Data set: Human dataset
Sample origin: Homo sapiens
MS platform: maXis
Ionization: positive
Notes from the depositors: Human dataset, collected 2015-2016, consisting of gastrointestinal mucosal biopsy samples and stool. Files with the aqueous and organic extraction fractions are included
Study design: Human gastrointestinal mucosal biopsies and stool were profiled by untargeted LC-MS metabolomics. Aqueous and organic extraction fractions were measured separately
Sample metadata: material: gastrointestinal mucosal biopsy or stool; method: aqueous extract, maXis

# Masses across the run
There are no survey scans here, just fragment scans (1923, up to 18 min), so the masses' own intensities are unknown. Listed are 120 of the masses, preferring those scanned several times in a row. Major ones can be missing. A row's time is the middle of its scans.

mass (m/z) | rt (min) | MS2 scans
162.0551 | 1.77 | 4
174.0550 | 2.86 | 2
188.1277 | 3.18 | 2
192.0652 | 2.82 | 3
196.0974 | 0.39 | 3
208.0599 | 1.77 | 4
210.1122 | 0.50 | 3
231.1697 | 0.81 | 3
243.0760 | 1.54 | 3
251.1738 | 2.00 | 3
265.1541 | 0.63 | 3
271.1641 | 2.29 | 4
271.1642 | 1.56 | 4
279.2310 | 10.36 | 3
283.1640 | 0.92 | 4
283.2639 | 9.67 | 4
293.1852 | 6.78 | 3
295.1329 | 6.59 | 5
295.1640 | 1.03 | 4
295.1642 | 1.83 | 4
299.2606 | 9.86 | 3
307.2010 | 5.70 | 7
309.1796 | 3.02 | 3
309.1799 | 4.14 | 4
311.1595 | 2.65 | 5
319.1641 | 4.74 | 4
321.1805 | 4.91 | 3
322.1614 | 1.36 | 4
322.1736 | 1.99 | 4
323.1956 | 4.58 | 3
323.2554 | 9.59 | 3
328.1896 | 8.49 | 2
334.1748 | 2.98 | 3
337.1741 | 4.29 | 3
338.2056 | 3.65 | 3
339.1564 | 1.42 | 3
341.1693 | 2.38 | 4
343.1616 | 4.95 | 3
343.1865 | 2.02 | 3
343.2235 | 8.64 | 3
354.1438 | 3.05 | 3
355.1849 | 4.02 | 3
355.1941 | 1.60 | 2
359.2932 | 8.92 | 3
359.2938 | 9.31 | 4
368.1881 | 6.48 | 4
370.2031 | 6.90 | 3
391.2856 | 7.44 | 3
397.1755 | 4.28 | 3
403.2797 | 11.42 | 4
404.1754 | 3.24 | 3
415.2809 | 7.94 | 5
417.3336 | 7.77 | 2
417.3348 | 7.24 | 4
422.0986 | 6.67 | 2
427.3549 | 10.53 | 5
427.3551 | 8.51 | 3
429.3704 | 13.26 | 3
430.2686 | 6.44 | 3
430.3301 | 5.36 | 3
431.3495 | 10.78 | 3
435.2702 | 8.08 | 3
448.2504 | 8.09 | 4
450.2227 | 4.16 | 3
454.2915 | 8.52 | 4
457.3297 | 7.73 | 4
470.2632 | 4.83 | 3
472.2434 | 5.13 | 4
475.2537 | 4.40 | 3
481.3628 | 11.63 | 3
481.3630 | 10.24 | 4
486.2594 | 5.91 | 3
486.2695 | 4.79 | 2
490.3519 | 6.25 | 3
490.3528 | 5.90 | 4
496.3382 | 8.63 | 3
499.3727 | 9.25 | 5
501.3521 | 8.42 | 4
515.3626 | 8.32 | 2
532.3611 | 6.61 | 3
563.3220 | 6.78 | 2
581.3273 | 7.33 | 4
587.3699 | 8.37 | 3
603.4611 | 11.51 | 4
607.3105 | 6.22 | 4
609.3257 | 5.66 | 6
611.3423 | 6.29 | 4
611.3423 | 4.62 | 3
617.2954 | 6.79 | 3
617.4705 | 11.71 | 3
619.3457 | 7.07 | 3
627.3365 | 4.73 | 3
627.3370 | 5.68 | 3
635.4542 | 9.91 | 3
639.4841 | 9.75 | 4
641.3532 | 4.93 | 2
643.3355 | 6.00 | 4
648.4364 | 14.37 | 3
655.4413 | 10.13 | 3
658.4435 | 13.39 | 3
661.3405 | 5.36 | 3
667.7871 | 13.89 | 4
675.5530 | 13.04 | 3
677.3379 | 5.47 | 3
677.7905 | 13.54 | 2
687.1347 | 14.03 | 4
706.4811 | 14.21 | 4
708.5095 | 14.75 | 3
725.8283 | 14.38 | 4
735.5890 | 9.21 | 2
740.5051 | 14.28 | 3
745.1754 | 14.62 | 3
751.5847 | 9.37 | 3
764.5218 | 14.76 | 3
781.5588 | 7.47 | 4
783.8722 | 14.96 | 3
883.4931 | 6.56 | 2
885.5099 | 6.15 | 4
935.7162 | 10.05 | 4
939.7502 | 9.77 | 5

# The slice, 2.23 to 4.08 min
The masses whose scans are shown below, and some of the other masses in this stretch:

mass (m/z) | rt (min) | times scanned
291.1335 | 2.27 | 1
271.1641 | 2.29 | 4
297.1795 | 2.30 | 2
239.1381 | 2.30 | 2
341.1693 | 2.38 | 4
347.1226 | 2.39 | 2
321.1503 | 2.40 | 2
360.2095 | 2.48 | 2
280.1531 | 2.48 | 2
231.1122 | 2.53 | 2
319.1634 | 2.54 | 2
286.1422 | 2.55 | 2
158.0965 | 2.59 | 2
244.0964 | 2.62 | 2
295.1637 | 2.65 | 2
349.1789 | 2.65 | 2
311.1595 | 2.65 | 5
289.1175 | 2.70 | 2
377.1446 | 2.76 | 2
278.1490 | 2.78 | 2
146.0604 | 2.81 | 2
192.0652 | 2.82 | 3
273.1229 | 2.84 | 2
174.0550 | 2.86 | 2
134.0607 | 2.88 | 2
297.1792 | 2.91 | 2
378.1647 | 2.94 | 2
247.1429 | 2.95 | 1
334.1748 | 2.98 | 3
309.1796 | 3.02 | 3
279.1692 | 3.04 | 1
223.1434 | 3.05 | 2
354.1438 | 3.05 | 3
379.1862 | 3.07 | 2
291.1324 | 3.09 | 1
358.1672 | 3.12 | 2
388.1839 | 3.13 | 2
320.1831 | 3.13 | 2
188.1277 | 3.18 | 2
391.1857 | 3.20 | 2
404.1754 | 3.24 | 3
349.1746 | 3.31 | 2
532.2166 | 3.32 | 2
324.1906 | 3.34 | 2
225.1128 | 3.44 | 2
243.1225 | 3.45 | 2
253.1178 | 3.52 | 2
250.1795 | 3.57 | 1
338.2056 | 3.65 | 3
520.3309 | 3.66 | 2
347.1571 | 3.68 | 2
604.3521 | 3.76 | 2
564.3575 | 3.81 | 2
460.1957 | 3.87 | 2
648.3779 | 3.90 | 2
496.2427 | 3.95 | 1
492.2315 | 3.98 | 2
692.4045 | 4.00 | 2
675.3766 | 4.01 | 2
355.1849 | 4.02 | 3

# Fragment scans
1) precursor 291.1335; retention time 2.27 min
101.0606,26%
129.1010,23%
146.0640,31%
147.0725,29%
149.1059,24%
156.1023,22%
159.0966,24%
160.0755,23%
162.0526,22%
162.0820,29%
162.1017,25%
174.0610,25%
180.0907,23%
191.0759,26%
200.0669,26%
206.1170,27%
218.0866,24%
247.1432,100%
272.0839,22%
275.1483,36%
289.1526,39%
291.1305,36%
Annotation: Precursor loses CO2 to 247.1432. Fragments with one fitting formula: 162.1017 C9H12N3+, 156.1023 C8H14NO2+, 101.0606 C5H9O2+.

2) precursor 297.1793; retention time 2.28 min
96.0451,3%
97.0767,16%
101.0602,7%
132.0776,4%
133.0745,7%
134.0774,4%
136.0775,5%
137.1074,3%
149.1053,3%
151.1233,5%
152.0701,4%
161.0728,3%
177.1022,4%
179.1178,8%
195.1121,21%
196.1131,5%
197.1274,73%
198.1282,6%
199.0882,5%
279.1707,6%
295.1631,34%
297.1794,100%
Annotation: Tentative composition C15H25N2O4+.
Peak formulas, by exact mass: 96.0451 C5H6NO+; 97.0767 C5H9N2+; 101.0602 C5H9O2+ (loss of C10H16N2O2); 137.1074 C8H13N2+ (loss of C7H12O4); 151.1233 C9H15N2+ (loss of C6H10O4); 152.0701 C8H10NO2+ (loss of C7H15NO2); 177.1022 C10H13N2O+ (loss of C5H12O3); 179.1178 C10H15N2O+ (loss of C5H10O3); 195.1121 C10H15N2O2+ (loss of C5H10O2); 197.1274 C10H17N2O2+ (loss of C5H8O2); 279.1707 C15H23N2O3+ (loss of H2O); 297.1794 C15H25N2O4+ (precursor)

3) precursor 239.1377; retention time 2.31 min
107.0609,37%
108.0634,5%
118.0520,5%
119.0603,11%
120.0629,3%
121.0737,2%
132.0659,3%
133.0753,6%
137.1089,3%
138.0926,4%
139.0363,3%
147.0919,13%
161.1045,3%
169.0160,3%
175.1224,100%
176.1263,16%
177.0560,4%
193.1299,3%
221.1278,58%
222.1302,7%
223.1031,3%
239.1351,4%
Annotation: Ion formula C12H19N2O3+; adduct and structure open.
Peak formulas, by exact mass: 107.0609 C6H7N2+ (loss of C6H12O3); 119.0603 C7H7N2+ (loss of C5H12O3); 133.0753 C8H9N2+ (loss of C4H10O3); 147.0919 C9H11N2+ (loss of C3H8O3); 175.1224 C11H15N2+ (loss of CH2O2 + H2O); 221.1278 C12H17N2O2+ (loss of H2O)

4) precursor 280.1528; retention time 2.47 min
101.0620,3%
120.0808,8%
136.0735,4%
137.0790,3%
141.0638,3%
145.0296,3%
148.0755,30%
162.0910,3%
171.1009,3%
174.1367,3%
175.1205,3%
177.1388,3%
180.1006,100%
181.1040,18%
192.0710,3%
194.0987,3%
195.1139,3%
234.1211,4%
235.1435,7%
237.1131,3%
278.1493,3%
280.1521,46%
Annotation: Ion formula C15H22NO4+; adduct and structure open.
Peak formulas, by exact mass: 120.0808 C8H10N+ (loss of C7H12O4); 148.0755 C9H10NO+ (loss of C6H12O3); 180.1006 C10H14NO2+ (loss of C5H8O2)

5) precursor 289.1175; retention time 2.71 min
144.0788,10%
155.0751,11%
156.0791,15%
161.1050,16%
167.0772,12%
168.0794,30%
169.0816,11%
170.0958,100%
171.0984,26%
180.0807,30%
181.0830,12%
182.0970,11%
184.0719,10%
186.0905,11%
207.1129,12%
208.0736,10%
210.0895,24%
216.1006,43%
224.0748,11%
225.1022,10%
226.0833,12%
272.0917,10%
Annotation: Ion C15H17N2O4+, likely [M+H]+ of C15H16N2O4; structure open.
Peak formulas, by exact mass: 170.0958 C12H12N+ (loss of C3H5NO4); 180.0807 C13H10N+ (loss of C2H7NO4); 182.0970 C13H12N+ (loss of C2H5NO4); 186.0905 C12H12NO+ (loss of C3H5NO3); 207.1129 C11H15N2O2+ (loss of C4H2O2); 208.0736 C11H12O4+•; 210.0895 C11H14O4+•; 216.1006 C13H14NO2+ (loss of C2H3NO2); 225.1022 C14H13N2O+ (loss of CH2O2 + H2O); 272.0917 C15H14NO4+ (loss of NH3)
Chance of each structure for C15H16N2O4 [M+H]+: 49% O=C(O)CCC1NC(C(=O)O)Cc2c1[nH]c1ccccc21; 9% O=C(O)CCC1(C(=O)O)NCCc2c1[nH]c1ccccc21; 42% something else

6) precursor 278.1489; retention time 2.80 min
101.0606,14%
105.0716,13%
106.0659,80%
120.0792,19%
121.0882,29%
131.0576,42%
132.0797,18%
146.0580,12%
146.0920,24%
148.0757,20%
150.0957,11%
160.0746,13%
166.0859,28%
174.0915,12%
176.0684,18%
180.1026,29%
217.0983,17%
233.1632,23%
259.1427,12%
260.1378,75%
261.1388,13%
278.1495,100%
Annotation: Tentative composition C14H20N3O3+.
Peak formulas, by exact mass: 101.0606 C5H9O2+ (loss of C9H11N3O); 106.0659 C7H8N+ (loss of C7H12N2O3); 121.0882 C8H11N+•; 132.0797 C9H10N+ (loss of C5H10N2O3); 146.0920 C5H12N3O2+ (loss of C9H8O); 148.0757 C9H10NO+ (loss of C5H10N2O2); 160.0746 C10H10NO+ (loss of C4H10N2O2); 166.0859 C9H12NO2+ (loss of C5H8N2O); 174.0915 C11H12NO+ (loss of C3H8N2O2); 180.1026 C10H14NO2+ (loss of C4H6N2O); 217.0983 C12H13N2O2+ (loss of C2H7NO); 260.1378 C14H18N3O2+ (loss of H2O); 278.1495 C14H20N3O3+ (precursor)

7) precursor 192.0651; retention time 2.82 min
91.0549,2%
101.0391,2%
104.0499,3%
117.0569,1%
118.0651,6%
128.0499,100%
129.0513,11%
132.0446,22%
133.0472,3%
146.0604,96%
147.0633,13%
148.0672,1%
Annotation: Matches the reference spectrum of (2-oxo-2,3-dihydro-1H-indol-3-yl)acetic acid. Formula C10H9NO3, ion [M+H]+, structure O=C(O)CC1C(O)=Nc2ccccc21. Class: Organoheterocyclic compounds / Indoles and derivatives.
Peak formulas, by exact mass: 91.0549 C7H7+ benzyl/tropylium; 101.0391 C8H5+ (loss of C2H5NO3); 104.0499 C7H6N+ (loss of C3H4O3); 118.0651 C8H8N+ (loss of C2H2O3); 128.0499 C9H6N+ (loss of CH2O2 + H2O); 132.0446 C8H6NO+ (loss of C2H4O2); 146.0604 C9H8NO+ (loss of CH2O2)

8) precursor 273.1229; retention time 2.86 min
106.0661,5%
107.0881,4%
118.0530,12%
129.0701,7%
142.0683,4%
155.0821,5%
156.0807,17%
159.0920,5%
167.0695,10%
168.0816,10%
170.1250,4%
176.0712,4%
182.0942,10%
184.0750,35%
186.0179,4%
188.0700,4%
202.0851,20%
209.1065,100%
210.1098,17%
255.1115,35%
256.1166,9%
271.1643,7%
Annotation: Ion C15H17N2O3+; neutral C15H16N2O3, RDBE 9; structure open.
Peak formulas, by exact mass: 118.0530 C7H6N2+•; 129.0701 C10H9+ (loss of C5H8N2O3); 155.0821 C7H11N2O2+ (loss of C8H6O); 156.0807 C11H10N+ (loss of C4H7NO3); 159.0920 C10H11N2+ (loss of C5H6O3); 167.0695 C9H11O3+ (loss of C6H6N2); 168.0816 C12H10N+ (loss of C3H7NO3); 176.0712 C10H10NO2+ (loss of C5H7NO); 182.0942 C10H14O3+•; 184.0750 C12H10NO+ (loss of C3H7NO2); 188.0700 C11H10NO2+ (loss of C4H7NO); 202.0851 C12H12NO2+ (loss of C3H5NO); 209.1065 C14H13N2+ (loss of CH2O2 + H2O); 255.1115 C15H15N2O2+ (loss of H2O)

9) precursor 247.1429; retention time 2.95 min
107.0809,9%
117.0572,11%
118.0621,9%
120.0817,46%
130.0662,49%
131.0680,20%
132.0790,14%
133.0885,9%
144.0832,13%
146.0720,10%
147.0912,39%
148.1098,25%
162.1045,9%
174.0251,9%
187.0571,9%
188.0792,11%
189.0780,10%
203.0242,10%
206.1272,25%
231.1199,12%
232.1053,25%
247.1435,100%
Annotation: Tentative composition C14H19N2O2+.

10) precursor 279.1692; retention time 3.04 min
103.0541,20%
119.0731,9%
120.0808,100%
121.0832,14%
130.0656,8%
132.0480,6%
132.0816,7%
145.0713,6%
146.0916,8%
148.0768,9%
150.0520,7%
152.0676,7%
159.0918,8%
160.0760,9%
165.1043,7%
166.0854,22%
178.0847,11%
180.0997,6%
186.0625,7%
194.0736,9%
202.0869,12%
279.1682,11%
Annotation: Ion C15H23N2O3+, likely [M+H]+ of C15H22N2O3; structure open. Class: Carboxylic acids and derivatives.
Peak formulas, by exact mass: 103.0541 C8H7+ (loss of C7H16N2O3); 120.0808 C8H10N+ (loss of C7H13NO3); 130.0656 C9H8N+ (loss of C6H15NO3); 132.0816 C9H10N+ (loss of C6H13NO3); 159.0918 C10H11N2+ (loss of C5H12O3); 160.0760 C10H10NO+ (loss of C5H13NO2); 166.0854 C9H12NO2+ (loss of C6H11NO); 202.0869 C12H12NO2+; 279.1682 C15H23N2O3+ (precursor)

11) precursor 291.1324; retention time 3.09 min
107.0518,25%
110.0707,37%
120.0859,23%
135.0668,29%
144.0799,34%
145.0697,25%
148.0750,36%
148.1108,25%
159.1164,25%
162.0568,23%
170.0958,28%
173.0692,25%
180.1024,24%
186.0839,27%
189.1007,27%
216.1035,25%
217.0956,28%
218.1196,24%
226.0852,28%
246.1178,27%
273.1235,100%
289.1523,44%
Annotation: Ion C15H19N2O4+, likely [M+H]+ of C15H18N2O4; structure open.

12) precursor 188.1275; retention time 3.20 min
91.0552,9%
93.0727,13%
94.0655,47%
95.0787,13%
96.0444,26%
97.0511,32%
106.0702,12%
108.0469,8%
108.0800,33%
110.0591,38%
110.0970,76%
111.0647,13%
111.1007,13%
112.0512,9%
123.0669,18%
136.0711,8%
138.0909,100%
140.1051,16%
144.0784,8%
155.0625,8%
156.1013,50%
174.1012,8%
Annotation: Ion C9H18NO3+, likely [M+H]+ of C9H17NO3; structure open.
Peak formulas, by exact mass: 91.0552 C7H7+; 94.0655 C6H8N+; 96.0444 C5H6NO+; 108.0800 C7H10N+; 110.0591 C6H8NO+; 110.0970 C7H12N+ (loss of C2H6O3); 123.0669 C7H9NO+•; 138.0909 C8H12NO+; 156.1013 C8H14NO2+ (loss of CH4O)

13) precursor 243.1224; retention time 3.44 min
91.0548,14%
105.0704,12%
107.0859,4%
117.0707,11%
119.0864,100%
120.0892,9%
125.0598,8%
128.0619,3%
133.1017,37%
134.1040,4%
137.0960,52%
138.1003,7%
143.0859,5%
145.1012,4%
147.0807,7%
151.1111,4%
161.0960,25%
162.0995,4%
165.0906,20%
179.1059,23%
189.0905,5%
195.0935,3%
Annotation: Ion C12H19O5+, likely [M+H]+ of C12H18O5; structure open.
Peak formulas, by exact mass: 91.0548 C7H7+ (loss of C5H12O5); 105.0704 C8H9+ (loss of C4H10O5); 107.0859 C8H11+ (loss of C4H8O5); 117.0707 C9H9+; 119.0864 C9H11+ (loss of C3H8O5); 125.0598 C7H9O2+ (loss of C5H10O3); 133.1017 C10H13+ (loss of C2H6O5); 137.0960 C9H13O+ (loss of C3H6O4); 143.0859 C11H11+; 147.0807 C10H11O+; 151.1111 C10H15O+ (loss of C2H4O4); 161.0960 C11H13O+; 165.0906 C10H13O2+ (loss of C2H6O3); 179.1059 C11H15O2+ (loss of CH2O2 + H2O); 189.0905 C12H13O2+ (loss of 3 H2O)

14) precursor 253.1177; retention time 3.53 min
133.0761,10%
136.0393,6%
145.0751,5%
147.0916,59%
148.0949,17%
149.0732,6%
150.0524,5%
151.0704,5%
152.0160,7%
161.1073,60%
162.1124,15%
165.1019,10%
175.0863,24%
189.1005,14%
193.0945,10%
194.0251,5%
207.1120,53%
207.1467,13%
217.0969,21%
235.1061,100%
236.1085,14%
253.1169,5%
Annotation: Ion C12H17N2O4+, likely [M+H]+ of C12H16N2O4; structure open. Class: Diazines.
Peak formulas, by exact mass: 133.0761 C8H9N2+ (loss of C4H8O4); 136.0393 C7H6NO2+ (loss of C5H11NO2); 145.0751 C9H9N2+ (loss of C3H8O4); 147.0916 C9H11N2+ (loss of C3H6O4); 151.0704 C4H11N2O4+ (loss of C8H6); 161.1073 C10H13N2+ (loss of C2H4O4); 165.1019 C9H13N2O+ (loss of C3H4O3); 175.0863 C10H11N2O+ (loss of C2H6O3); 207.1120 C11H15N2O2+ (loss of CH2O2); 217.0969 C12H13N2O2+ (loss of 2 H2O); 235.1061 C12H15N2O3+ (loss of H2O); 253.1169 C12H17N2O4+ (precursor)
Chance of each structure for C12H16N2O4 [M+H]+: 43% 3-ethyl-2,5-pyrazinedipropanoic acid, CCc1nc(CCC(=O)O)cnc1CCC(=O)O; 11% Cc1nc(CCC(=O)O)c(C)nc1CCC(=O)O; 3% O=C(O)CCCc1cnc(CCCC(=O)O)cn1 (in silico); 43% something else

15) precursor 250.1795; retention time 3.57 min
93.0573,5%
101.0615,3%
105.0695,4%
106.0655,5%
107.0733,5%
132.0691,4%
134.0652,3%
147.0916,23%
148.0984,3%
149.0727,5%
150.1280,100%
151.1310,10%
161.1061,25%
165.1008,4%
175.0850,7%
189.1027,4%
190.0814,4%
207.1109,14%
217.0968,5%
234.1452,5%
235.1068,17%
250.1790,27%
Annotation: Ion formula C15H24NO2+; adduct and structure open.
Peak formulas, by exact mass: 106.0655 C7H8N+ (loss of C8H16O2); 150.1280 C10H16N+ (loss of C5H8O2); 250.1790 C15H24NO2+ (precursor)
Chance of each structure for C15H23NO2 [M+H]+: 34% N-(4-butylphenyl)-5-hydroxypentanamide, CCCCc1ccc(NC(=O)CCCCO)cc1; 66% something else

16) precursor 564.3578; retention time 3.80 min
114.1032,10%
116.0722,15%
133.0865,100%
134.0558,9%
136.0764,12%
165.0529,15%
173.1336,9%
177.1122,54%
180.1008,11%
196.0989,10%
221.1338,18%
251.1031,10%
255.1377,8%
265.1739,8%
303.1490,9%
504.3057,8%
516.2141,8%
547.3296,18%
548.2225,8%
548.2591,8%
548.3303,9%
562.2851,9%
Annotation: [M+NH4]+ of C24H50O13, probably dodecaethylene glycol, OCCOCCOCCOCCOCCOCCOCCOCCOCCOCCOCCOCCO. A better scan would help confirm this.
Peak formulas, by exact mass: 133.0865 C6H13O3+; 177.1122 C8H17O4+; 180.1008 C10H14NO2+; 255.1377 C17H19O2+; 547.3296 C24H51O13+ (loss of NH3)
Chance of each structure for C24H50O13 [M+NH4]+: 76% dodecaethylene glycol, OCCOCCOCCOCCOCCOCCOCCOCCOCCOCCOCCOCCO; 24% something else

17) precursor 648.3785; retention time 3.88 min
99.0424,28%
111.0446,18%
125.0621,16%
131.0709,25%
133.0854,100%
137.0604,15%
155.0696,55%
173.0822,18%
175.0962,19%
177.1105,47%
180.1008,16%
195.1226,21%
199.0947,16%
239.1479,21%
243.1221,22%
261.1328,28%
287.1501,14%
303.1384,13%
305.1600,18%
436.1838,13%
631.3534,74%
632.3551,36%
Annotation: Ion C28H58NO15+, likely [M+NH4]+ of C28H54O15; structure open.
Peak formulas, by exact mass: 111.0446 C6H7O2+; 131.0709 C6H11O3+; 133.0854 C6H13O3+; 137.0604 C8H9O2+; 155.0696 C8H11O3+; 175.0962 C8H15O4+; 180.1008 C10H14NO2+; 195.1226 C8H19O5+; 239.1479 C10H23O6+; 243.1221 C12H19O5+; 261.1328 C12H21O6+; 287.1501 C14H23O6+; 303.1384 C21H19O2+; 305.1600 C14H25O7+; 631.3534 C28H55O15+ (loss of NH3)
Chance of each structure for C28H54O15 [M+NH4]+: 8% OCCOCCOCCOCCOCCOCCOC1COC2C(OCCOCCOCCOCCOCCO)COC12 (in silico); 5% O=C(O)CCCCC(=O)OCCOCCOCCOCCOCCOCCOCCOCCOCCOCCOCCO; 87% something else

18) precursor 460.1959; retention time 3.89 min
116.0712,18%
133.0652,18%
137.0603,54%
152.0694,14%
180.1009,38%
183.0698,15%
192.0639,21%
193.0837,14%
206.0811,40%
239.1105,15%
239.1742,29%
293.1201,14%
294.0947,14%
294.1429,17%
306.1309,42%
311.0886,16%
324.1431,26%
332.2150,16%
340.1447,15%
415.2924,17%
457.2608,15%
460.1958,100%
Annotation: Fragments with one fitting formula: 137.0603 C8H9O2+, 116.0712 C5H10NO2+.

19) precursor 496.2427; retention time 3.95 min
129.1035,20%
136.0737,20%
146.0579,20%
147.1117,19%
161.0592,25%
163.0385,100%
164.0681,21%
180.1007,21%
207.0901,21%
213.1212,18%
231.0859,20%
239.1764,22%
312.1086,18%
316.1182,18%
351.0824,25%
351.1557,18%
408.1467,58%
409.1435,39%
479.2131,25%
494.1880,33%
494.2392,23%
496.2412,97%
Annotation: Fragments with one fitting formula: 147.1117 C6H15N2O2+.

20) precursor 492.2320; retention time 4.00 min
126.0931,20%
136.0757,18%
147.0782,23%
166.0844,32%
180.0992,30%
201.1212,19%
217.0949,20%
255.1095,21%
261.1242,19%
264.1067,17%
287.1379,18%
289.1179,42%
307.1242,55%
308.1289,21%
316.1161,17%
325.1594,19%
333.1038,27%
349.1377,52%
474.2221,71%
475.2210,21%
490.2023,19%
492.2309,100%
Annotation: Precursor loses H2O to 474.2221.

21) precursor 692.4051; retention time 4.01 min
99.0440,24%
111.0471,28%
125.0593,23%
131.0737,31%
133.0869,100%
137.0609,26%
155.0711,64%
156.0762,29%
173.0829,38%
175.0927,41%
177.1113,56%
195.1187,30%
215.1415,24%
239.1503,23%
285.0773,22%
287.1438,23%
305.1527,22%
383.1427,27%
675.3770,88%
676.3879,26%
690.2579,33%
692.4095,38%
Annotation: Ion formula C30H62NO16+; adduct and structure open. A better scan would help confirm this.
Peak formulas, by exact mass: 99.0440 C5H7O2+; 125.0593 C7H9O2+; 133.0869 C6H13O3+; 155.0711 C8H11O3+; 173.0829 C11H11NO+•; 177.1113 C8H17O4+; 215.1415 C15H19O+; 239.1503 C13H21NO3+•; 287.1438 C21H19O+; 305.1527 C21H21O2+; 675.3770 C30H59O16+ (loss of NH3); 692.4095 C30H62NO16+ (precursor)

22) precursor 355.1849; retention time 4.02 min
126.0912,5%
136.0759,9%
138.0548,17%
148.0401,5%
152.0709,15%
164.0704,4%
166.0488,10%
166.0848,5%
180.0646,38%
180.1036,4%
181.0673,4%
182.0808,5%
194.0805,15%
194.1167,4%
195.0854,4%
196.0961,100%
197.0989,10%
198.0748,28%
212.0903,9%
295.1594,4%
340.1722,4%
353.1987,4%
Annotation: Ion C17H27N2O6+, likely [M+H]+ of C17H26N2O6; structure open. A better scan would help confirm this.
Peak formulas, by exact mass: 126.0912 C7H12NO+; 136.0759 C8H10NO+; 138.0548 C7H8NO2+; 148.0401 C8H6NO2+; 152.0709 C8H10NO2+; 164.0704 C9H10NO2+ (loss of C8H17NO4); 166.0488 C8H8NO3+ (loss of C9H19NO3); 180.0646 C9H10NO3+ (loss of C8H17NO3); 182.0808 C9H12NO3+ (loss of C8H15NO3); 194.0805 C10H12NO3+ (loss of C7H15NO3); 196.0961 C10H14NO3+ (loss of C7H13NO3); 198.0748 C9H12NO4+ (loss of C8H15NO2); 212.0903 C10H14NO4+ (loss of C7H13NO2)

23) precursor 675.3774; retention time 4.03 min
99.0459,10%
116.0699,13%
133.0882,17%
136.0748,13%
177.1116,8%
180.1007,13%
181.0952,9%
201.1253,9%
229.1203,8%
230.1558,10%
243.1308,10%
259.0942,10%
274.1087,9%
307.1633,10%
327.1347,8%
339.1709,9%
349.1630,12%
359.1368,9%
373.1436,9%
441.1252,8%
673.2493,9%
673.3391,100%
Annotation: Fragments with one fitting formula: 116.0699 C5H10NO2+.

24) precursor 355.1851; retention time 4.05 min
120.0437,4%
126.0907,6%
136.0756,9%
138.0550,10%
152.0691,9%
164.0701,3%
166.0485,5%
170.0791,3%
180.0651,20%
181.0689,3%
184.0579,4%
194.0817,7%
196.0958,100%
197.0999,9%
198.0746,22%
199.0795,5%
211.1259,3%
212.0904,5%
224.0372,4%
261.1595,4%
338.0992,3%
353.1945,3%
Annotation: Ion C17H27N2O6+, likely [M+H]+ of C17H26N2O6; structure open. A better scan would help confirm this.
Peak formulas, by exact mass: 126.0907 C7H12NO+; 136.0756 C8H10NO+; 138.0550 C7H8NO2+; 180.0651 C9H10NO3+ (loss of C8H17NO3); 194.0817 C10H12NO3+ (loss of C7H15NO3); 196.0958 C10H14NO3+ (loss of C7H13NO3); 198.0746 C9H12NO4+ (loss of C8H15NO2); 212.0904 C10H14NO4+ (loss of C7H13NO2); 261.1595 C15H21N2O2+ (loss of C2H6O4)

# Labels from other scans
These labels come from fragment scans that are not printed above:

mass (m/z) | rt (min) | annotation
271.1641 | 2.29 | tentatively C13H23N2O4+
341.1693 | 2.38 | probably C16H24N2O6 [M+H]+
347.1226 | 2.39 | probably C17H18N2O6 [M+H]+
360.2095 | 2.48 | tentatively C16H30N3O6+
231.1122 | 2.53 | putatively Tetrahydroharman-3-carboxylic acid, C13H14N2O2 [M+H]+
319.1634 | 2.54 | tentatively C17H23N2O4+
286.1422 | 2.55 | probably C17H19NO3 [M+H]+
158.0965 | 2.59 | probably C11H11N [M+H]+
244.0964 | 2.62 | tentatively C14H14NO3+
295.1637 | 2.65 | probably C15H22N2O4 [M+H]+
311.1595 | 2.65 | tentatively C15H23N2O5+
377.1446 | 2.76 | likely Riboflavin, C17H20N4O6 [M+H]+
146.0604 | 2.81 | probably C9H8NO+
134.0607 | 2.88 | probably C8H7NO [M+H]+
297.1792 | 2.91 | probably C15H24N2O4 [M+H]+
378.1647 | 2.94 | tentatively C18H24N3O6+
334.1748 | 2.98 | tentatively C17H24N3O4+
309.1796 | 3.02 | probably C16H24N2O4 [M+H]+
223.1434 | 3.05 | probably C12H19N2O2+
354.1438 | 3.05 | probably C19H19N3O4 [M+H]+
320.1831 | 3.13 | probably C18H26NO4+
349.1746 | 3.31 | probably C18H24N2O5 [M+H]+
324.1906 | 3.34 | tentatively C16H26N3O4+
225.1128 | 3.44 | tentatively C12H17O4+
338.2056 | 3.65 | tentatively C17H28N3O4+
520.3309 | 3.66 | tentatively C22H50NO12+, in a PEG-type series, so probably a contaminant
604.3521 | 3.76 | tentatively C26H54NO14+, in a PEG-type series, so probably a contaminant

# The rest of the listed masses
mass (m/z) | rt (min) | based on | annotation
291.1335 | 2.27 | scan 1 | unlabelled
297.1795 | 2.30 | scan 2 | tentatively C15H25N2O4+
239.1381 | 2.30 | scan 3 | C12H19N2O3+
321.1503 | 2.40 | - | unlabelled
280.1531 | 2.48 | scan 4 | C15H22NO4+
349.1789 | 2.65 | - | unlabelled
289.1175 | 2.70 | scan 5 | probably C15H16N2O4 [M+H]+
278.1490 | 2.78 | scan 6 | tentatively C14H20N3O3+
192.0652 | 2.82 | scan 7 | putatively (2-oxo-2,3-dihydro-1H-indol-3-yl)acetic acid, C10H9NO3 [M+H]+
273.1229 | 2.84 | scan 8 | C15H17N2O3+
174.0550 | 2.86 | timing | probably [M+H-H2O]+ of the molecule that gives 192.0652 (putatively (2-oxo-2,3-dihydro-1H-indol-3-yl)acetic acid)
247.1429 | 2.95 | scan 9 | tentatively C14H19N2O2+
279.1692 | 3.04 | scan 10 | probably C15H22N2O3 [M+H]+
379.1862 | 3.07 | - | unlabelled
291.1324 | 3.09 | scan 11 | probably C15H18N2O4 [M+H]+
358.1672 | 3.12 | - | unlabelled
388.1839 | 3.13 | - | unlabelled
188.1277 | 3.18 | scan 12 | probably C9H17NO3 [M+H]+
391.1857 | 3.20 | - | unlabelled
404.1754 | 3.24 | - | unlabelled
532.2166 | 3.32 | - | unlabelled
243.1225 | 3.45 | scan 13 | probably C12H18O5 [M+H]+
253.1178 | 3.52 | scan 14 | probably C12H16N2O4 [M+H]+
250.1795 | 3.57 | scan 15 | C15H24NO2+
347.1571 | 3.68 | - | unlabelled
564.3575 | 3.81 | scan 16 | likely dodecaethylene glycol, C24H50O13 [M+NH4]+, usually a lab contaminant
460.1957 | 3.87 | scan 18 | unlabelled
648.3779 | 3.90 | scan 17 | probably C28H54O15 [M+NH4]+, in a PEG-type series, so probably a contaminant
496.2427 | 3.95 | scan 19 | unlabelled
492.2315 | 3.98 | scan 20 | unlabelled
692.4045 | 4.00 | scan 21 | probably C30H62NO16+, in a PEG-type series, so probably a contaminant
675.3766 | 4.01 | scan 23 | unlabelled
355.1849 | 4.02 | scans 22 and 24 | probably C17H26N2O6 [M+H]+

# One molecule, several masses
- At 2.82 min, 2 masses probably come from one molecule, putatively (2-oxo-2,3-dihydro-1H-indol-3-yl)acetic acid (C10H9NO3): 192.0652 [M+H]+ and 174.0550 [M+H-H2O]+.